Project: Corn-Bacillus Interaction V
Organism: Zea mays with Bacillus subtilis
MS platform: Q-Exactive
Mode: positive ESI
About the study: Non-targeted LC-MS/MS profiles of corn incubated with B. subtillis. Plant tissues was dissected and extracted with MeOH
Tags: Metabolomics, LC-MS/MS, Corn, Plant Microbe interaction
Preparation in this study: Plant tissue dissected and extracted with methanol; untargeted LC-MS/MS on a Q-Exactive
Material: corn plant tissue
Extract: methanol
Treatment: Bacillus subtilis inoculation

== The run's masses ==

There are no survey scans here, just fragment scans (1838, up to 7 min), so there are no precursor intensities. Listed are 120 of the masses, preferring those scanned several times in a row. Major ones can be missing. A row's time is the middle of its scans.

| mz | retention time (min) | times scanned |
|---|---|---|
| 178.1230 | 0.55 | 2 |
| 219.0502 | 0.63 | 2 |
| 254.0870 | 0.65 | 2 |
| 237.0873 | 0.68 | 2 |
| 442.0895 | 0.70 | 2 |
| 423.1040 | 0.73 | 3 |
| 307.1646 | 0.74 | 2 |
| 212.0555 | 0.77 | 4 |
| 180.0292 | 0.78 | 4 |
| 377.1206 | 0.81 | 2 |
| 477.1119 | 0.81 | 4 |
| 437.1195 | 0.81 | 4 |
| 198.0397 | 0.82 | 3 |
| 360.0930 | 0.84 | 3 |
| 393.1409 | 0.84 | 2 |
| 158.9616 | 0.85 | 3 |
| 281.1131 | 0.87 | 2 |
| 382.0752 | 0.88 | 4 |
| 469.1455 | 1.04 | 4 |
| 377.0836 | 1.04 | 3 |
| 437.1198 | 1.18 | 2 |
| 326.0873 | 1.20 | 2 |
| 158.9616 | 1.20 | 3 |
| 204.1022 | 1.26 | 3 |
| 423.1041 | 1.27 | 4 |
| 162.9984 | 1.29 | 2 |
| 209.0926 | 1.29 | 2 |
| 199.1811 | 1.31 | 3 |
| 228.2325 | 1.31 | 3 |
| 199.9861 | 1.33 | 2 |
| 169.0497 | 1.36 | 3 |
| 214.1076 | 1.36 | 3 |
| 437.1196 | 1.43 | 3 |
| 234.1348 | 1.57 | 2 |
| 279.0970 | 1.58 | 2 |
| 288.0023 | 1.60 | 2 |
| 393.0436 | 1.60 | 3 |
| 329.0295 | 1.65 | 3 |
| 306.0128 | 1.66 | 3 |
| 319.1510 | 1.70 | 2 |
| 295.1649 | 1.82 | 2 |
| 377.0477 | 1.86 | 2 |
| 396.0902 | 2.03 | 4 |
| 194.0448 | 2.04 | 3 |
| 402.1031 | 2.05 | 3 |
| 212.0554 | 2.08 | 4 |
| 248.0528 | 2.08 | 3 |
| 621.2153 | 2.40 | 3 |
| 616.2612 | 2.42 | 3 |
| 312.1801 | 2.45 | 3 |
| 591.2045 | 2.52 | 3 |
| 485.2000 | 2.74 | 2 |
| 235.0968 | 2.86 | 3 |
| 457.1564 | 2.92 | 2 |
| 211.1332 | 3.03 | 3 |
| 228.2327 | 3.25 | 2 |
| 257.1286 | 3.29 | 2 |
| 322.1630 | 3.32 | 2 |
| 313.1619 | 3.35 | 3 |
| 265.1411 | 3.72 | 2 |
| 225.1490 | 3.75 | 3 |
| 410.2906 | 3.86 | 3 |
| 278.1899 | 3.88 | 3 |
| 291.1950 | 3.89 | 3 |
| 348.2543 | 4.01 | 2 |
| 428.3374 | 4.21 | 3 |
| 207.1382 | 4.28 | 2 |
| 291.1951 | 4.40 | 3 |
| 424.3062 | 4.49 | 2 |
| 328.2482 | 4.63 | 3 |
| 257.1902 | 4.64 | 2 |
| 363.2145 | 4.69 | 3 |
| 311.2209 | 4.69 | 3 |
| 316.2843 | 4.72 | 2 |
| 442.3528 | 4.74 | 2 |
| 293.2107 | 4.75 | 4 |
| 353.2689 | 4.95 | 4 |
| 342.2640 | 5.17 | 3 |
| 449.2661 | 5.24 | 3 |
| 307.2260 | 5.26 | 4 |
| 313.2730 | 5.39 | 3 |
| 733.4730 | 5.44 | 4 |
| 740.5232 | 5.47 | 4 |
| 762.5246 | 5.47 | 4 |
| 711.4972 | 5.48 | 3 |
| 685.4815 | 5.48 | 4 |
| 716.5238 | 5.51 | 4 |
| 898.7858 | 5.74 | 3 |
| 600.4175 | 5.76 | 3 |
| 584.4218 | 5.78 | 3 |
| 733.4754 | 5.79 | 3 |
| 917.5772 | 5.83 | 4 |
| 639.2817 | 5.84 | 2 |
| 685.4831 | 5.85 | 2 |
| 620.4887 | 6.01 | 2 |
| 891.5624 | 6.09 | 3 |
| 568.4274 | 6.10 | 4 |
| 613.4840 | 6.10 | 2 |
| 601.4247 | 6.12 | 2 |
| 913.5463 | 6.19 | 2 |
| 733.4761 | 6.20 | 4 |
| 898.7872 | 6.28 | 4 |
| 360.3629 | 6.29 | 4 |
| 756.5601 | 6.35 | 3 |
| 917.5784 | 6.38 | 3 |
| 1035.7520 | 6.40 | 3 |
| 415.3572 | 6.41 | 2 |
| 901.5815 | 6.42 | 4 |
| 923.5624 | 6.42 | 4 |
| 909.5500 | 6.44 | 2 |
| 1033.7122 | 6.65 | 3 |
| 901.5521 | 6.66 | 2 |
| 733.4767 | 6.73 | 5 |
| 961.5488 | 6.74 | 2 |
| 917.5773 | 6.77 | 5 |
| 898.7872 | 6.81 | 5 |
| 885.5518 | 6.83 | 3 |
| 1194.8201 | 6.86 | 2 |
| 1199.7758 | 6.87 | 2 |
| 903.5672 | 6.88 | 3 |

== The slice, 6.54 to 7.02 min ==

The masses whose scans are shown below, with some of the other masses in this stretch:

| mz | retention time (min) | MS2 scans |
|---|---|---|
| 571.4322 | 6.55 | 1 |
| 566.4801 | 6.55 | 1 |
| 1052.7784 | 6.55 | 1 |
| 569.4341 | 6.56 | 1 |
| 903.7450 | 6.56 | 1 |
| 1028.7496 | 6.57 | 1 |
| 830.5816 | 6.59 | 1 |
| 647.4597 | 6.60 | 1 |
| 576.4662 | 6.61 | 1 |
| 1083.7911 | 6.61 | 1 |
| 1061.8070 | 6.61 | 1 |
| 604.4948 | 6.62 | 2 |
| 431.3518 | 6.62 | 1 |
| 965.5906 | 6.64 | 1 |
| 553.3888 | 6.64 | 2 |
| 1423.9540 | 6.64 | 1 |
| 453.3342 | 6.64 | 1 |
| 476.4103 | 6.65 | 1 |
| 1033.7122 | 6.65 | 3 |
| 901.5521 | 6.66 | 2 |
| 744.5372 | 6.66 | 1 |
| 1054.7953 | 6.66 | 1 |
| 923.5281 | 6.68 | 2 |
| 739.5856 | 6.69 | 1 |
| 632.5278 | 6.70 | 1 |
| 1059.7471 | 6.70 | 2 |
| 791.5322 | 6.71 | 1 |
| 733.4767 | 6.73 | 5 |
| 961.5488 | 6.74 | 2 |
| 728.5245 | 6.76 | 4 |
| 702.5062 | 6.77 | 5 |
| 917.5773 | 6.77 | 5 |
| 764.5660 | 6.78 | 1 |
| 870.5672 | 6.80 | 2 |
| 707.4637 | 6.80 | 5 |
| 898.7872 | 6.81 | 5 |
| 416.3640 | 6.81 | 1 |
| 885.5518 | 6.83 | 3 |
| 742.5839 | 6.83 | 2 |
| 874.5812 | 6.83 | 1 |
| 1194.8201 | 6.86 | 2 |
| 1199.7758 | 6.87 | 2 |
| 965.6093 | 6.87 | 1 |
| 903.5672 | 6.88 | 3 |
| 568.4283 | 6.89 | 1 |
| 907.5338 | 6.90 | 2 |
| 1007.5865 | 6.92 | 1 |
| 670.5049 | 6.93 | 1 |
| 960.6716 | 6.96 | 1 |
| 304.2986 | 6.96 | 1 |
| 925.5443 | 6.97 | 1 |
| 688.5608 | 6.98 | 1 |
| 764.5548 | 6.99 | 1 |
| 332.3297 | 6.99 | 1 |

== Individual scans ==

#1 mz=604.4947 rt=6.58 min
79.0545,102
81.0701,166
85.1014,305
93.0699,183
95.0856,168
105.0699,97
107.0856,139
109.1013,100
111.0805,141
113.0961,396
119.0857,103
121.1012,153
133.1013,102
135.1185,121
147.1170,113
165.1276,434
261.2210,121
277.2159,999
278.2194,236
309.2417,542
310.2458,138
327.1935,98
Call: Likely formula C37H62O5 ([M+NH4]+, ion C37H66NO5+).
Annotated peaks: 79.0545 = C6H7+; 81.0701 = C6H9+; 85.1014 = C6H13+; 93.0699 = C7H9+; 95.0856 = C7H11+; 105.0699 = C8H9+; 107.0856 = C8H11+; 109.1013 = C8H13+; 111.0805 = C7H11O+; 113.0961 = C7H13O+; 119.0857 = C9H11+; 121.1012 = C9H13+; 133.1013 = C10H13+; 147.1170 = C11H15+; 165.1276 = C11H17O+; 261.2210 = C18H29O+; 277.2159 = C18H29O2+; 309.2417 = C19H33O3+

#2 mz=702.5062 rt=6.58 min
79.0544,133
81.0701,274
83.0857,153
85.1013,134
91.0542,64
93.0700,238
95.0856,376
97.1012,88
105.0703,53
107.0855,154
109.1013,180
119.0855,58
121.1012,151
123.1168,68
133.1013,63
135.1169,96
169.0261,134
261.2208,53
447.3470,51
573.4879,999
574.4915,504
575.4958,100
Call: Likely formula C38H69O8P ([M+NH4]+, ion C38H73NO8P+). Likely class: Glycerophospholipids.
Annotated peaks: 79.0544 = C6H7+; 81.0701 = C6H9+; 83.0857 = C6H11+; 85.1013 = C6H13+; 91.0542 = C7H7+; 93.0700 = C7H9+; 95.0856 = C7H11+; 97.1012 = C7H13+; 105.0703 = C8H9+; 107.0855 = C8H11+; 109.1013 = C8H13+; 119.0855 = C9H11+; 121.1012 = C9H13+; 123.1168 = C9H15+; 133.1013 = C10H13+; 135.1169 = C10H15+; 169.0261 = C4H10O5P+; 261.2208 = C18H29O+; 447.3470 = C28H47O4+; 573.4879 = C37H65O4+

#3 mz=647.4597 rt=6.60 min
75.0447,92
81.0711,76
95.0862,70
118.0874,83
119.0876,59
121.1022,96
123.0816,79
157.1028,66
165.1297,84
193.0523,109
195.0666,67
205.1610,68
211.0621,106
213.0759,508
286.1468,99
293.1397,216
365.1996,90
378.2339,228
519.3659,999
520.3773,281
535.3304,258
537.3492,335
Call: Small ions: 95.0862 C7H11+, 75.0447 C3H7O2+.

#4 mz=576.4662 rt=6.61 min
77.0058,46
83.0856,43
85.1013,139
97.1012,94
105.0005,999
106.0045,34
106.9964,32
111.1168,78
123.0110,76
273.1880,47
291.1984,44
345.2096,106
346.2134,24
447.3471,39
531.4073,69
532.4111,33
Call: Likely formula C32H62O5S ([M+NH4]+, ion C32H66NO5S+). Likely class: Carboxylic acids and derivatives.
Annotated peaks: 77.0058 = C2H5OS+; 83.0856 = C6H11+; 85.1013 = C6H13+; 97.1012 = C7H13+; 105.0005 = C3H5O2S+; 111.1168 = C8H15+; 123.0110 = C3H7O3S+; 273.1880 = C15H29O2S+; 291.1984 = C15H31O3S+; 531.4073 = C30H59O5S+ (C2H7N lost)
Ranked candidates for C32H62O5S [M+NH4]+: CCCCCCCCCCCCCCOC(=O)CCS(=O)CCC(=O)OCCCCCCCCCCCC (in silico) (0.19); other (0.81)

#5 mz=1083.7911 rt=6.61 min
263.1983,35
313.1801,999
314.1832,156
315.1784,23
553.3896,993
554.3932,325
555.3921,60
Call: Best ion formula, uncertain: C60H116NaO10S2+. This ion alone may not settle the call. Much of the strong signal is not assigned to this ion.

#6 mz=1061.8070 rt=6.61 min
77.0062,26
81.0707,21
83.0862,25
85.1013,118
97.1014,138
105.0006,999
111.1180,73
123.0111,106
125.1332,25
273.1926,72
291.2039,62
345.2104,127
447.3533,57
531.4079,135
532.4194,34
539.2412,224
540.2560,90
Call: Best ion formula, uncertain: C60H117O10S2+.
Annotated peaks: 85.1013 = C6H13+; 97.1014 = C7H13+; 105.0006 = C3H5O2S+; 123.0111 = C3H7O3S+; 345.2104 = C18H33O4S+

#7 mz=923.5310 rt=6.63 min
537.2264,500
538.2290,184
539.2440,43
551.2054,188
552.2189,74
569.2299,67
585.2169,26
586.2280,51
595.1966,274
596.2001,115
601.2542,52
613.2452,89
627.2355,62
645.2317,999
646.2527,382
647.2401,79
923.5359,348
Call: Likely formula C55H72N4O7 ([M+Na]+, ion C55H72N4NaO7+). Likely class: Tetrapyrroles and derivatives. This ion alone may not settle the call.
Annotated peaks: 552.2189 = C37H30NO4+; 595.1966 = C34H28N4NaO5+; 601.2542 = C37H38NaO6+; 923.5359 = C55H72N4NaO7+ (precursor)

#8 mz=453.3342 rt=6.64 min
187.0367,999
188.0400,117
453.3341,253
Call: Likely formula C28H46O3 ([M+Na]+, ion C28H46NaO3+). This ion alone may not settle the call.
Annotated peaks: 187.0367 = C9H8NaO3+; 453.3341 = C28H46NaO3+ (precursor)

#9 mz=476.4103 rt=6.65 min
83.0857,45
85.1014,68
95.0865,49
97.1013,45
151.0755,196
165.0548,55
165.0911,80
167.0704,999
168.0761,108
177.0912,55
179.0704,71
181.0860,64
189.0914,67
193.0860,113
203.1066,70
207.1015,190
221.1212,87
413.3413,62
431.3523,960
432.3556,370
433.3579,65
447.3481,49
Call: Best ion formula, uncertain: C30H54NO3+. This spectrum alone may not be enough to confirm it.
Annotated peaks: 83.0857 = C6H11+; 85.1014 = C6H13+; 95.0865 = C7H11+; 97.1013 = C7H13+; 151.0755 = C9H11O2+; 165.0548 = C9H9O3+; 165.0911 = C10H13O2+; 167.0704 = C9H11O3+; 177.0912 = C11H13O2+; 179.0704 = C10H11O3+; 181.0860 = C10H13O3+; 189.0914 = C12H13O2+; 193.0860 = C11H13O3+; 203.1066 = C13H15O2+; 207.1015 = C12H15O3+; 413.3413 = C28H45O2+; 431.3523 = C28H47O3+ (C2H7N lost)

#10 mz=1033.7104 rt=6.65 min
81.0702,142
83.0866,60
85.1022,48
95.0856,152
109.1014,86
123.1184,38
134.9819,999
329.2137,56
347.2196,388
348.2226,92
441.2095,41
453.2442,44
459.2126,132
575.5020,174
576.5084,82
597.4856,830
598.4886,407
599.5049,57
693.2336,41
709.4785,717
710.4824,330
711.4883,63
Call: Small ions: 109.1014 C8H13+, 95.0856 C7H11+, 81.0702 C6H9+.

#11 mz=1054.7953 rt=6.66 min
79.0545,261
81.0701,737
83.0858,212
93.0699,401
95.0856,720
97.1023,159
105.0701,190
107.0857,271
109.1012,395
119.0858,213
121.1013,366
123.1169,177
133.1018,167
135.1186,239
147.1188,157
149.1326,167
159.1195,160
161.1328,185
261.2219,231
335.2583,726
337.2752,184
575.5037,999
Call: Small ions: 161.1328 C12H17+, 149.1326 C11H17+, 133.1018 C10H13+, 123.1169 C9H15+, 121.1013 C9H13+, 119.0858 C9H11+, 109.1012 C8H13+, 107.0857 C8H11+, 105.0701 C8H9+, 95.0856 C7H11+, 93.0699 C7H9+, 83.0858 C6H11+, 81.0701 C6H9+, 79.0545 C6H7+.

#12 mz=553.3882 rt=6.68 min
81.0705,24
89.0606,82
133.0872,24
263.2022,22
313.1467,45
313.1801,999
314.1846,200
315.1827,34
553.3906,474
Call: Likely formula C30H58O5S ([M+Na]+, ion C30H58NaO5S+).
Annotated peaks: 313.1801 = C15H30NaO3S+; 553.3906 = C30H58NaO5S+ (precursor)
Ranked candidates for C30H58O5S [M+Na]+: Didodecyl 3,3'-sulphinylbispropionate, CCCCCCCCCCCCOC(=O)CC[S+]([O-])CCC(=O)OCCCCCCCCCCCC (0.37); other (0.63)

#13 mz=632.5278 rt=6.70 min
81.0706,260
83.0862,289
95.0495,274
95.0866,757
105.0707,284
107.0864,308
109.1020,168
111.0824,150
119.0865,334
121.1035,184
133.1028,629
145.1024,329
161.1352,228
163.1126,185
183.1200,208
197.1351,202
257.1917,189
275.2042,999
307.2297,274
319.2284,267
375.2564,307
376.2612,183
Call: Composition C39H70NO5+; not identified further. This scan alone may not settle the call.

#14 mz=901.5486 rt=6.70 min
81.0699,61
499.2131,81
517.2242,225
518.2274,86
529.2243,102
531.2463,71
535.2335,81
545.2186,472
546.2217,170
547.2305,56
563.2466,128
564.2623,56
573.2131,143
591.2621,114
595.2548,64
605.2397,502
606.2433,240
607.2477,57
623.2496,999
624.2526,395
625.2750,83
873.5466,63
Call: Likely formula C55H72N4O7 ([M+H]+, ion C55H73N4O7+). Likely class: Tetrapyrroles and derivatives.
Annotated peaks: 81.0699 = C6H9+; 535.2335 = C32H31N4O4+; 545.2186 = C33H29N4O4+; 573.2131 = C34H29N4O5+; 591.2621 = C35H35N4O5+; 595.2548 = C34H35N4O6+; 605.2397 = C35H33N4O6+; 623.2496 = C35H35N4O7+
Ranked candidates for C55H72N4O7 [M+H]+: C=Cc1c(C)c2cc3nc(c4c5[nH]c(cc6nc(cc1[nH]2)C(C=O)=C6CC)c(C)c5C(=O)C4(O)C(=O)OC)C(CCC(=O)OCC=C(C)CCCC(C)CCCC(C)CCCC(C)C)C3C (0.25); other (0.75)

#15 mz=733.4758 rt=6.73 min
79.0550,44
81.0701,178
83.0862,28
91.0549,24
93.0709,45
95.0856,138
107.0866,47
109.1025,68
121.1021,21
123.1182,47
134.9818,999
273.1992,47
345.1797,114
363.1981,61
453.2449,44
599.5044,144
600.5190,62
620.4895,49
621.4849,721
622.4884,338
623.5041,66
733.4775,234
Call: [M+Na]+ of C40H71O8P; a weak lead is CCCCCC=CCC=CCCCCCCCC(=O)OCC(COP(=O)(O)OC)OC(=O)CCCCCCCC=CCC=CCCCCC or something close to it. This scan alone may not settle the call.
Annotated peaks: 79.0550 = C6H7+; 81.0701 = C6H9+; 93.0709 = C7H9+; 95.0856 = C7H11+; 134.9818 = CH5NaO4P+; 345.1797 = C15H31NaO5P+; 599.5044 = C39H67O4+ (CH4NaO4P lost); 623.5041 = C39H68NaO4+ (CH3O4P lost); 733.4775 = C40H71NaO8P+ (precursor)

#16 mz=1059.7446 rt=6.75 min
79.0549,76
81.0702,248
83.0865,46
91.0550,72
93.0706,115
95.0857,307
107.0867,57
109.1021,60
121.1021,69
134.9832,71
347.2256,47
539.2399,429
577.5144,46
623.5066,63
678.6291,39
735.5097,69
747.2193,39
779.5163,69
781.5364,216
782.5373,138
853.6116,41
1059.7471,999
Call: Small ions: 95.0857 C7H11+, 93.0706 C7H9+, 91.0550 C7H7+, 81.0702 C6H9+, 79.0549 C6H7+.

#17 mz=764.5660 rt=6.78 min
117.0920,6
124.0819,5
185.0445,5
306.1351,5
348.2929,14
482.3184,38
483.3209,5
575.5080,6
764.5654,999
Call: Best ion formula, uncertain: C42H79NNaO9+. This scan alone may not settle the call.

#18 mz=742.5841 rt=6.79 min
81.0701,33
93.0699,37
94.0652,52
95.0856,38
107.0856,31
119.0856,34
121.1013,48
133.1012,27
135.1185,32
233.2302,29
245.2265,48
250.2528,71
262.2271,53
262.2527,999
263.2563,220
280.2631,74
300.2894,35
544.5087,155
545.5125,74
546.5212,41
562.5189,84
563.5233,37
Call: Lipid HexCer 36:2;O3 (C42H79NO9, [M+H]+); chains and positions are not fixed.
Annotated peaks: 94.0652 = C6H8N+; 121.1013 = C9H13+; 245.2265 = C18H29+; 250.2528 = C17H32N+; 262.2527 = C18H32N+; 280.2631 = C18H34NO+; 544.5087 = C36H66NO2+ (C6H14O7 lost); 562.5189 = C36H68NO3+ (C6H12O6 lost)

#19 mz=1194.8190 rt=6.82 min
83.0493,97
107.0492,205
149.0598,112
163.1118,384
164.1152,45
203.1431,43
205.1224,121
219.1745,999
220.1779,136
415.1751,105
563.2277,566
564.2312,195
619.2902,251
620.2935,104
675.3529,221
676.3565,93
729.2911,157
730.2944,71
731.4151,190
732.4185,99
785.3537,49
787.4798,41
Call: Likely Antioxidant 1010, CC(C)(C)c1cc(CCC(=O)OCC(COC(=O)CCc2cc(C(C)(C)C)c(O)c(C(C)(C)C)c2)(COC(=O)CCc2cc(C(C)(C)C)c(O)c(C(C)(C)C)c2)COC(=O)CCc2cc(C(C)(C)C)c(O)c(C(C)(C)C)c2)cc(C(C)(C)C)c1O (C73H108O12, [M+NH4]+).
Annotated peaks: 83.0493 = C5H7O+; 107.0492 = C7H7O+ hydroxybenzyl; 149.0598 = C9H9O2+; 163.1118 = C11H15O+; 203.1431 = C14H19O+; 205.1224 = C13H17O2+; 219.1745 = C15H23O+; 415.1751 = C23H27O7+; 675.3529 = C40H51O9+; 729.2911 = C41H45O12+; 731.4151 = C44H59O9+; 785.3537 = C45H53O12+; 787.4798 = C48H67O9+
Ranked candidates for C73H108O12 [M+NH4]+: Antioxidant 1010, CC(C)(C)c1cc(CCC(=O)OCC(COC(=O)CCc2cc(C(C)(C)C)c(O)c(C(C)(C)C)c2)(COC(=O)CCc2cc(C(C)(C)C)c(O)c(C(C)(C)C)c2)COC(=O)CCc2cc(C(C)(C)C)c(O)c(C(C)(C)C)c2)cc(C(C)(C)C)c1O (0.84); other (0.16)

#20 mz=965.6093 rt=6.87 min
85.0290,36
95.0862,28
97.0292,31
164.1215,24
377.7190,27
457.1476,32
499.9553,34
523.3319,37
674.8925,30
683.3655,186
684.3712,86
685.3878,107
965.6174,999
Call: Small ions: 97.0292 C5H5O2+, 95.0862 C7H11+, 85.0290 C4H5O2+.

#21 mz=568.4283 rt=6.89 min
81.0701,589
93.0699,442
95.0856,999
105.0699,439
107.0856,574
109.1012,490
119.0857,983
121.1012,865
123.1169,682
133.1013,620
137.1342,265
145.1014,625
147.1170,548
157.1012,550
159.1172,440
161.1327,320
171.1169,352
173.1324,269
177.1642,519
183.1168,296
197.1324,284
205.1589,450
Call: Formula candidates: C36H59NO2P+ 0.14. Small ions: 173.1324 C13H17+, 171.1169 C13H15+, 161.1327 C12H17+, 159.1172 C12H15+, 157.1012 C12H13+, 147.1170 C11H15+, 145.1014 C11H13+, 133.1013 C10H13+, 123.1169 C9H15+, 121.1012 C9H13+, 119.0857 C9H11+, 109.1012 C8H13+, 107.0856 C8H11+, 105.0699 C8H9+, 95.0856 C7H11+, 93.0699 C7H9+, 81.0701 C6H9+.

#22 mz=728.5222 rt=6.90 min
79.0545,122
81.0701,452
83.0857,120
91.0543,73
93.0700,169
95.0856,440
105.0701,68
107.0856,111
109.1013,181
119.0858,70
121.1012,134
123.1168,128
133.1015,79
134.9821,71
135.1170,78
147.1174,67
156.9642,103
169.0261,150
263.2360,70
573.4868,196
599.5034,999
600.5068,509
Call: [M+NH4]+ of C40H71O8P; probably CCCCCC=CCC=CCCCCCCCC(=O)OCC(COP(=O)(O)OC)OC(=O)CCCCCCCC=CCC=CCCCCC or a near isomer.
Annotated peaks: 79.0545 = C6H7+; 81.0701 = C6H9+; 83.0857 = C6H11+; 91.0543 = C7H7+; 93.0700 = C7H9+; 95.0856 = C7H11+; 105.0701 = C8H9+; 107.0856 = C8H11+; 109.1013 = C8H13+; 119.0858 = C9H11+; 121.1012 = C9H13+; 123.1168 = C9H15+; 133.1015 = C10H13+; 135.1170 = C10H15+; 147.1174 = C11H15+; 169.0261 = C4H10O5P+; 263.2360 = C18H31O+; 573.4868 = C37H65O4+ (C3H10NO4P lost); 599.5034 = C39H67O4+

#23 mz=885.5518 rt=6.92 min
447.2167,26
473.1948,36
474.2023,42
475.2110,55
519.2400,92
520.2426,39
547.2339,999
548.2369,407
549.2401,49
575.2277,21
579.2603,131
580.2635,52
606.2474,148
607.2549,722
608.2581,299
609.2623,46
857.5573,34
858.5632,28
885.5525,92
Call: Likely formula C55H72N4O6 ([M+H]+, ion C55H73N4O6+). Likely class: Tetrapyrroles and derivatives.
Annotated peaks: 474.2023 = C27H28N3O5+; 519.2400 = C32H31N4O3+; 547.2339 = C33H31N4O4+; 579.2603 = C34H35N4O5+; 606.2474 = C35H34N4O6+•; 607.2549 = C35H35N4O6+; 885.5525 = C55H73N4O6+ (precursor)

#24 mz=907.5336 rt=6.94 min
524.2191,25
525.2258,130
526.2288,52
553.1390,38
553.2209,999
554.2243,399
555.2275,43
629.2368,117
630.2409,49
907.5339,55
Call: Appears at about the same time as scan 23, and together they fit one molecule, C55H72N4O6, as [M+H]+ there and [M+Na]+ here. The ion is then C55H72N4NaO6+.
Ranked candidates for C55H72N4O6 [M+Na]+: Pheophytin-b, C=Cc1c(C)c2cc3nc(c4c5[nH]c(cc6nc(cc1[nH]2)C(C=O)=C6CC)c(C)c5C(=O)C4C(=O)OC)C(CCC(=O)OCC=C(C)CCCC(C)CCCC(C)CCCC(C)C)C3C (0.13); other (0.87)

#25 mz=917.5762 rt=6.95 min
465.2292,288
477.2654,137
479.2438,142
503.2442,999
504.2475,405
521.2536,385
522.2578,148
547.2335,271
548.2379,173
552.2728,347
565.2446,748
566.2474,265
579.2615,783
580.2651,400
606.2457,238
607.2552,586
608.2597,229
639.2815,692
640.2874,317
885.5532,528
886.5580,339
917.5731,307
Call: Neutral losses: CH4O to 885.5532.

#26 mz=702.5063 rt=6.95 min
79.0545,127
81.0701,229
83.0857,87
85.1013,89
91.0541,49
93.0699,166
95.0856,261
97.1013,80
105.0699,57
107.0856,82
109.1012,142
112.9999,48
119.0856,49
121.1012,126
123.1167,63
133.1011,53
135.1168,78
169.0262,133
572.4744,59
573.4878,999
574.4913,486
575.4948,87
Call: Best ion formula, uncertain: C38H73NO8P+.
Annotated peaks: 79.0545 = C6H7+; 81.0701 = C6H9+; 83.0857 = C6H11+; 85.1013 = C6H13+; 91.0541 = C7H7+; 93.0699 = C7H9+; 95.0856 = C7H11+; 97.1013 = C7H13+; 105.0699 = C8H9+; 107.0856 = C8H11+; 109.1012 = C8H13+; 112.9999 = CH6O4P+; 119.0856 = C9H11+; 121.1012 = C9H13+; 123.1167 = C9H15+; 133.1011 = C10H13+; 135.1168 = C10H15+; 169.0262 = C4H10O5P+; 573.4878 = C37H65O4+
Ranked candidates for C38H69O8P [M+NH4]+: CCC=CCC=CCC=CCCCCCCCC(=O)OC(COC(=O)CCCCCCCCCCCCCCC)COP(=O)(O)OC (0.13); other (0.87)

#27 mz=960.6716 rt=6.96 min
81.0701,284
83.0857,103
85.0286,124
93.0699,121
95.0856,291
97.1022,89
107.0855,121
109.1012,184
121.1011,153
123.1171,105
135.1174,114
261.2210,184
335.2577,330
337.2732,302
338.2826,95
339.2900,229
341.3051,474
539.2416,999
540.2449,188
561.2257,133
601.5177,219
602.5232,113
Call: Small ions: 135.1174 C10H15+, 123.1171 C9H15+, 121.1011 C9H13+, 109.1012 C8H13+, 107.0855 C8H11+, 95.0856 C7H11+, 93.0699 C7H9+, 85.0286 C4H5O2+, 83.0857 C6H11+, 81.0701 C6H9+.

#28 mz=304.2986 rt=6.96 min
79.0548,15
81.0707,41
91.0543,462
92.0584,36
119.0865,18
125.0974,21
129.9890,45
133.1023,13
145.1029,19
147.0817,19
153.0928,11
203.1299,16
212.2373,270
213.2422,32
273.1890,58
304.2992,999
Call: [M]+ of C21H38N: Benzododecinium, CCCCCCCCCCCC[N+](C)(C)Cc1ccccc1, or an isomer much like it. Likely class: Benzene and substituted derivatives. This scan alone may not settle the call.
Annotated peaks: 81.0707 = C6H9+; 91.0543 = C7H7+; 212.2373 = C14H30N+ (C7H8 lost); 304.2992 = C21H38N+ (precursor)

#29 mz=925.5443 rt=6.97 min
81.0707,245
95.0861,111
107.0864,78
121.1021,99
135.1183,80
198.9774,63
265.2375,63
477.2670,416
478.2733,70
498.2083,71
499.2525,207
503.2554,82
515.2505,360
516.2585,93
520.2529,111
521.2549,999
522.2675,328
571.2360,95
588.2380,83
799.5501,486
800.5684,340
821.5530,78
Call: [M+Na]+ of C55H74N4O7; a weak lead is C=Cc1c(C)c2cc3nc(c4c5nc(cc6[nH]c(cc1[nH]2)c(C)c6CC)C(C)=C5C(=O)OC4(O)C(=O)OC)C(CCC(=O)OCC=C(C)CCCC(C)CCCC(C)CCCC(C)C)C3C or something close to it. Likely class: Tetrapyrroles and derivatives. This ion alone may not settle the call.
Annotated peaks: 81.0707 = C6H9+; 95.0861 = C7H11+; 107.0864 = C8H11+; 121.1021 = C9H13+; 499.2525 = C24H36N4NaO6+; 520.2529 = C28H37N2NaO6+•; 522.2675 = C37H34N2O+•; 571.2360 = C35H31N4O4+

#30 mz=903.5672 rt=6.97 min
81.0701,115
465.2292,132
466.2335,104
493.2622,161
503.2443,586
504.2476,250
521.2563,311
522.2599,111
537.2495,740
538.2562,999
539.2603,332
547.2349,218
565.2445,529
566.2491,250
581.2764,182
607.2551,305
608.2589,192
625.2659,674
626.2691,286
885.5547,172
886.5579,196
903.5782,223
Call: Likely formula C55H74N4O7 ([M+H]+, ion C55H75N4O7+). Likely class: Tetrapyrroles and derivatives. This scan alone may not settle the call.
Annotated peaks: 81.0701 = C6H9+; 466.2335 = C26H32N3O5+; 521.2563 = C32H33N4O3+; 537.2495 = C32H33N4O4+; 538.2562 = C29H36N3O7+; 547.2349 = C33H31N4O4+; 565.2445 = C33H33N4O5+; 581.2764 = C34H37N4O5+; 607.2551 = C35H35N4O6+; 625.2659 = C35H37N4O7+; 885.5547 = C55H73N4O6+ (H2O lost); 886.5579 = C55H74N4O6+•
Ranked candidates for C55H74N4O7 [M+H]+: C=Cc1c(C)c2cc3nc(c4c5nc(cc6[nH]c(cc1[nH]2)c(C)c6CC)C(C)=C5C(=O)OC4(O)C(=O)OC)C(CCC(=O)OCC=C(C)CCCC(C)CCCC(C)CCCC(C)C)C3C (0.07); CCC1=C(C)C2=NC1=CC1=C(C)C3=C(O)C(O)(C(=O)OC)C(=C4NC(=CC5=NC(=C2)C(C(C)=O)=C5C)C(C)C4CCC(=O)OCC=C(C)CCCC(C)CCCC(C)CCCC(C)C)C3=N1 (0.04); other (0.89)

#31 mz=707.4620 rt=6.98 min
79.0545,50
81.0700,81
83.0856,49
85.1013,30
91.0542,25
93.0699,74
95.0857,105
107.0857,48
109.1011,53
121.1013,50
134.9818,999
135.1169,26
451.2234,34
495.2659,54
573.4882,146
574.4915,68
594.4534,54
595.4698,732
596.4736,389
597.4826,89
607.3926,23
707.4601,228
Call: [M+Na]+ of C38H69O8P; probably CCC=CCC=CCC=CCCCCCCCC(=O)OC(COC(=O)CCCCCCCCCCCCCCC)COP(=O)(O)OC or a near isomer. This ion alone may not settle the call.
Annotated peaks: 79.0545 = C6H7+; 81.0700 = C6H9+; 83.0856 = C6H11+; 93.0699 = C7H9+; 95.0857 = C7H11+; 107.0857 = C8H11+; 109.1011 = C8H13+; 121.1013 = C9H13+; 134.9818 = CH5NaO4P+; 597.4826 = C37H66NaO4+ (CH3O4P lost); 707.4601 = C38H69NaO8P+ (precursor)

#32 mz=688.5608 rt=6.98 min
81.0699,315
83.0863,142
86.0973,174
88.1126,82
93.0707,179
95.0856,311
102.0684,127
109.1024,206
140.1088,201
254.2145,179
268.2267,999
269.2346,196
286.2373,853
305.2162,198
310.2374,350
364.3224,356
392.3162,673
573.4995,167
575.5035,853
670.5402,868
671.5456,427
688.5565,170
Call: Small ions: 95.0856 C7H11+, 93.0707 C7H9+, 88.1126 C5H14N+, 83.0863 C6H11+, 81.0699 C6H9+.

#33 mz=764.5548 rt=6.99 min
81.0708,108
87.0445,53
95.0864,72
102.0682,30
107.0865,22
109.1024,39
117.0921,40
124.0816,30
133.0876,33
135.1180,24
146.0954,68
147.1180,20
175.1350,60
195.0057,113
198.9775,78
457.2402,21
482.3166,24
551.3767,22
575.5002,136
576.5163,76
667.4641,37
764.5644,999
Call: Small ions: 87.0445 C4H7O2+.

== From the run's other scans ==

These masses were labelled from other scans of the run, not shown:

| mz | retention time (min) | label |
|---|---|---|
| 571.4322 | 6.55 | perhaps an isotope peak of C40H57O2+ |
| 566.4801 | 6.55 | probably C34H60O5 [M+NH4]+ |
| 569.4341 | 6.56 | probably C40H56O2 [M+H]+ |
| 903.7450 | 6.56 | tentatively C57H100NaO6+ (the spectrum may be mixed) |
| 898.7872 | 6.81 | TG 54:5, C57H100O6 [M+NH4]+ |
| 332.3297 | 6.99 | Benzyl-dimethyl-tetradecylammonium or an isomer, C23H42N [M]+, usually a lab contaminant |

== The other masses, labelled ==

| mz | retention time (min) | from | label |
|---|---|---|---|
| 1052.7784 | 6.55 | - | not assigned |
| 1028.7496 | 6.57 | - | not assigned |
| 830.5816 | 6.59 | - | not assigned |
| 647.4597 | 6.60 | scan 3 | not assigned |
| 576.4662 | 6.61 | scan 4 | probably C32H62O5S [M+NH4]+ |
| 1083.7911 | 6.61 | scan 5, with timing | probably [2M+Na]+ of the molecule that gives 553.3888 (C30H58O5S) |
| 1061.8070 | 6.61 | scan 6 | tentatively C60H117O10S2+ |
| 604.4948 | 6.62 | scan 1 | probably C37H62O5 [M+NH4]+ |
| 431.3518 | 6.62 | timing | probably [M+H]+ of the molecule that gives 453.3342 (C28H46O3) |
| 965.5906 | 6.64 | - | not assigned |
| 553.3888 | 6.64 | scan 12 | probably C30H58O5S [M+Na]+ |
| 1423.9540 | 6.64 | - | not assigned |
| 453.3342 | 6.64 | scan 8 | probably C28H46O3 [M+Na]+ |
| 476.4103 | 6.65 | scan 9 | tentatively C30H54NO3+ |
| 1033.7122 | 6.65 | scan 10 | not assigned |
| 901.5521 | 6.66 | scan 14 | probably C55H72N4O7 [M+H]+ |
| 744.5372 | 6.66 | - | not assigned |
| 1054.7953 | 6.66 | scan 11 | not assigned |
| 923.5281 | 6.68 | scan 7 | probably C55H72N4O7 [M+Na]+ |
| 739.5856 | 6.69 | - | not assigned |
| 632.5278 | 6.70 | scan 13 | probably C39H70NO5+ |
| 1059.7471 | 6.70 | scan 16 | not assigned |
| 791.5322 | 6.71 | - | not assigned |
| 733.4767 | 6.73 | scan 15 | tentatively CCCCCC=CCC=CCCCCCCCC(=O)OCC(COP(=O)(O)OC)OC(=O)CCCCCCCC=CCC=CCCCCC or an isomer, C40H71O8P [M+Na]+ |
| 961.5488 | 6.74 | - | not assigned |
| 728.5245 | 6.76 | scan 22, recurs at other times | likely CCCCCC=CCC=CCCCCCCCC(=O)OCC(COP(=O)(O)OC)OC(=O)CCCCCCCC=CCC=CCCCCC or an isomer, C40H71O8P [M+NH4]+ (perhaps background, or a peak's tail) |
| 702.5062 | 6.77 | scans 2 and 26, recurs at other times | probably C38H69O8P [M+NH4]+ (perhaps background, or a peak's tail) |
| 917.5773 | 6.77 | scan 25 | not assigned |
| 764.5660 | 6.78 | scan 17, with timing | probably [M+Na]+ of the molecule that gives 742.5839 (HexCer 36:2;O3) |
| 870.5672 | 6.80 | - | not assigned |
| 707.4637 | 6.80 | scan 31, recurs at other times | likely CCC=CCC=CCC=CCCCCCCCC(=O)OC(COC(=O)CCCCCCCCCCCCCCC)COP(=O)(O)OC or an isomer, C38H69O8P [M+Na]+ (perhaps background, or a peak's tail) |
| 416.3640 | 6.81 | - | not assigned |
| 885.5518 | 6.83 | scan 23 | probably C55H72N4O6 [M+H]+ |
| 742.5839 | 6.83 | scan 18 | HexCer 36:2;O3, C42H79NO9 [M+H]+ |
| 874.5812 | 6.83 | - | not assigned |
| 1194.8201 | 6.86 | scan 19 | likely Antioxidant 1010, C73H108O12 [M+NH4]+, usually a lab contaminant |
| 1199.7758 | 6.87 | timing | probably [M+Na]+ of the molecule that gives 1194.8201 (likely Antioxidant 1010), usually a lab contaminant |
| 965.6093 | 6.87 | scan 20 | not assigned |
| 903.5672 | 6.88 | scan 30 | probably C55H74N4O7 [M+H]+ |
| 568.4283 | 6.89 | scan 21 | not assigned |
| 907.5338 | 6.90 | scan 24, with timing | probably [M+Na]+ of the molecule that gives 885.5518 (C55H72N4O6) |
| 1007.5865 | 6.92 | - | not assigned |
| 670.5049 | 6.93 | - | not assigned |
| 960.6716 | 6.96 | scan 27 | not assigned |
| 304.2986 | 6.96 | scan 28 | likely Benzododecinium or an isomer, C21H38N [M]+, usually a lab contaminant |
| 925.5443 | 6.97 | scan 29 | tentatively C=Cc1c(C)c2cc3nc(c4c5nc(cc6[nH]c(cc1[nH]2)c(C)c6CC)C(C)=C5C(=O)OC4(O)C(=O)OC)C(CCC(=O)OCC=C(C)CCCC(C)CCCC(C)CCCC(C)C)C3C or an isomer, C55H74N4O7 [M+Na]+ |
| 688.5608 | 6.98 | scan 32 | not assigned |
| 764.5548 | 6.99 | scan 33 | not assigned |

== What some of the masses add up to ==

- At 6.64 min, 2 masses probably come from one molecule, C30H58O5S: 553.3888 [M+Na]+ and 1083.7911 [2M+Na]+.
- At 6.64 min, 2 masses probably come from one molecule, C28H46O3: 453.3342 [M+Na]+ and 431.3518 [M+H]+.
- At 6.83 min, 2 masses probably come from one molecule, C55H72N4O6: 885.5518 [M+H]+ and 907.5338 [M+Na]+.
- At 6.83 min, 2 masses probably come from one molecule, HexCer 36:2;O3 (C42H79NO9): 742.5839 [M+H]+ and 764.5660 [M+Na]+.
- At 6.86 min, 2 masses probably come from one molecule, likely Antioxidant 1010 (C73H108O12), usually a lab contaminant: 1194.8201 [M+NH4]+ and 1199.7758 [M+Na]+.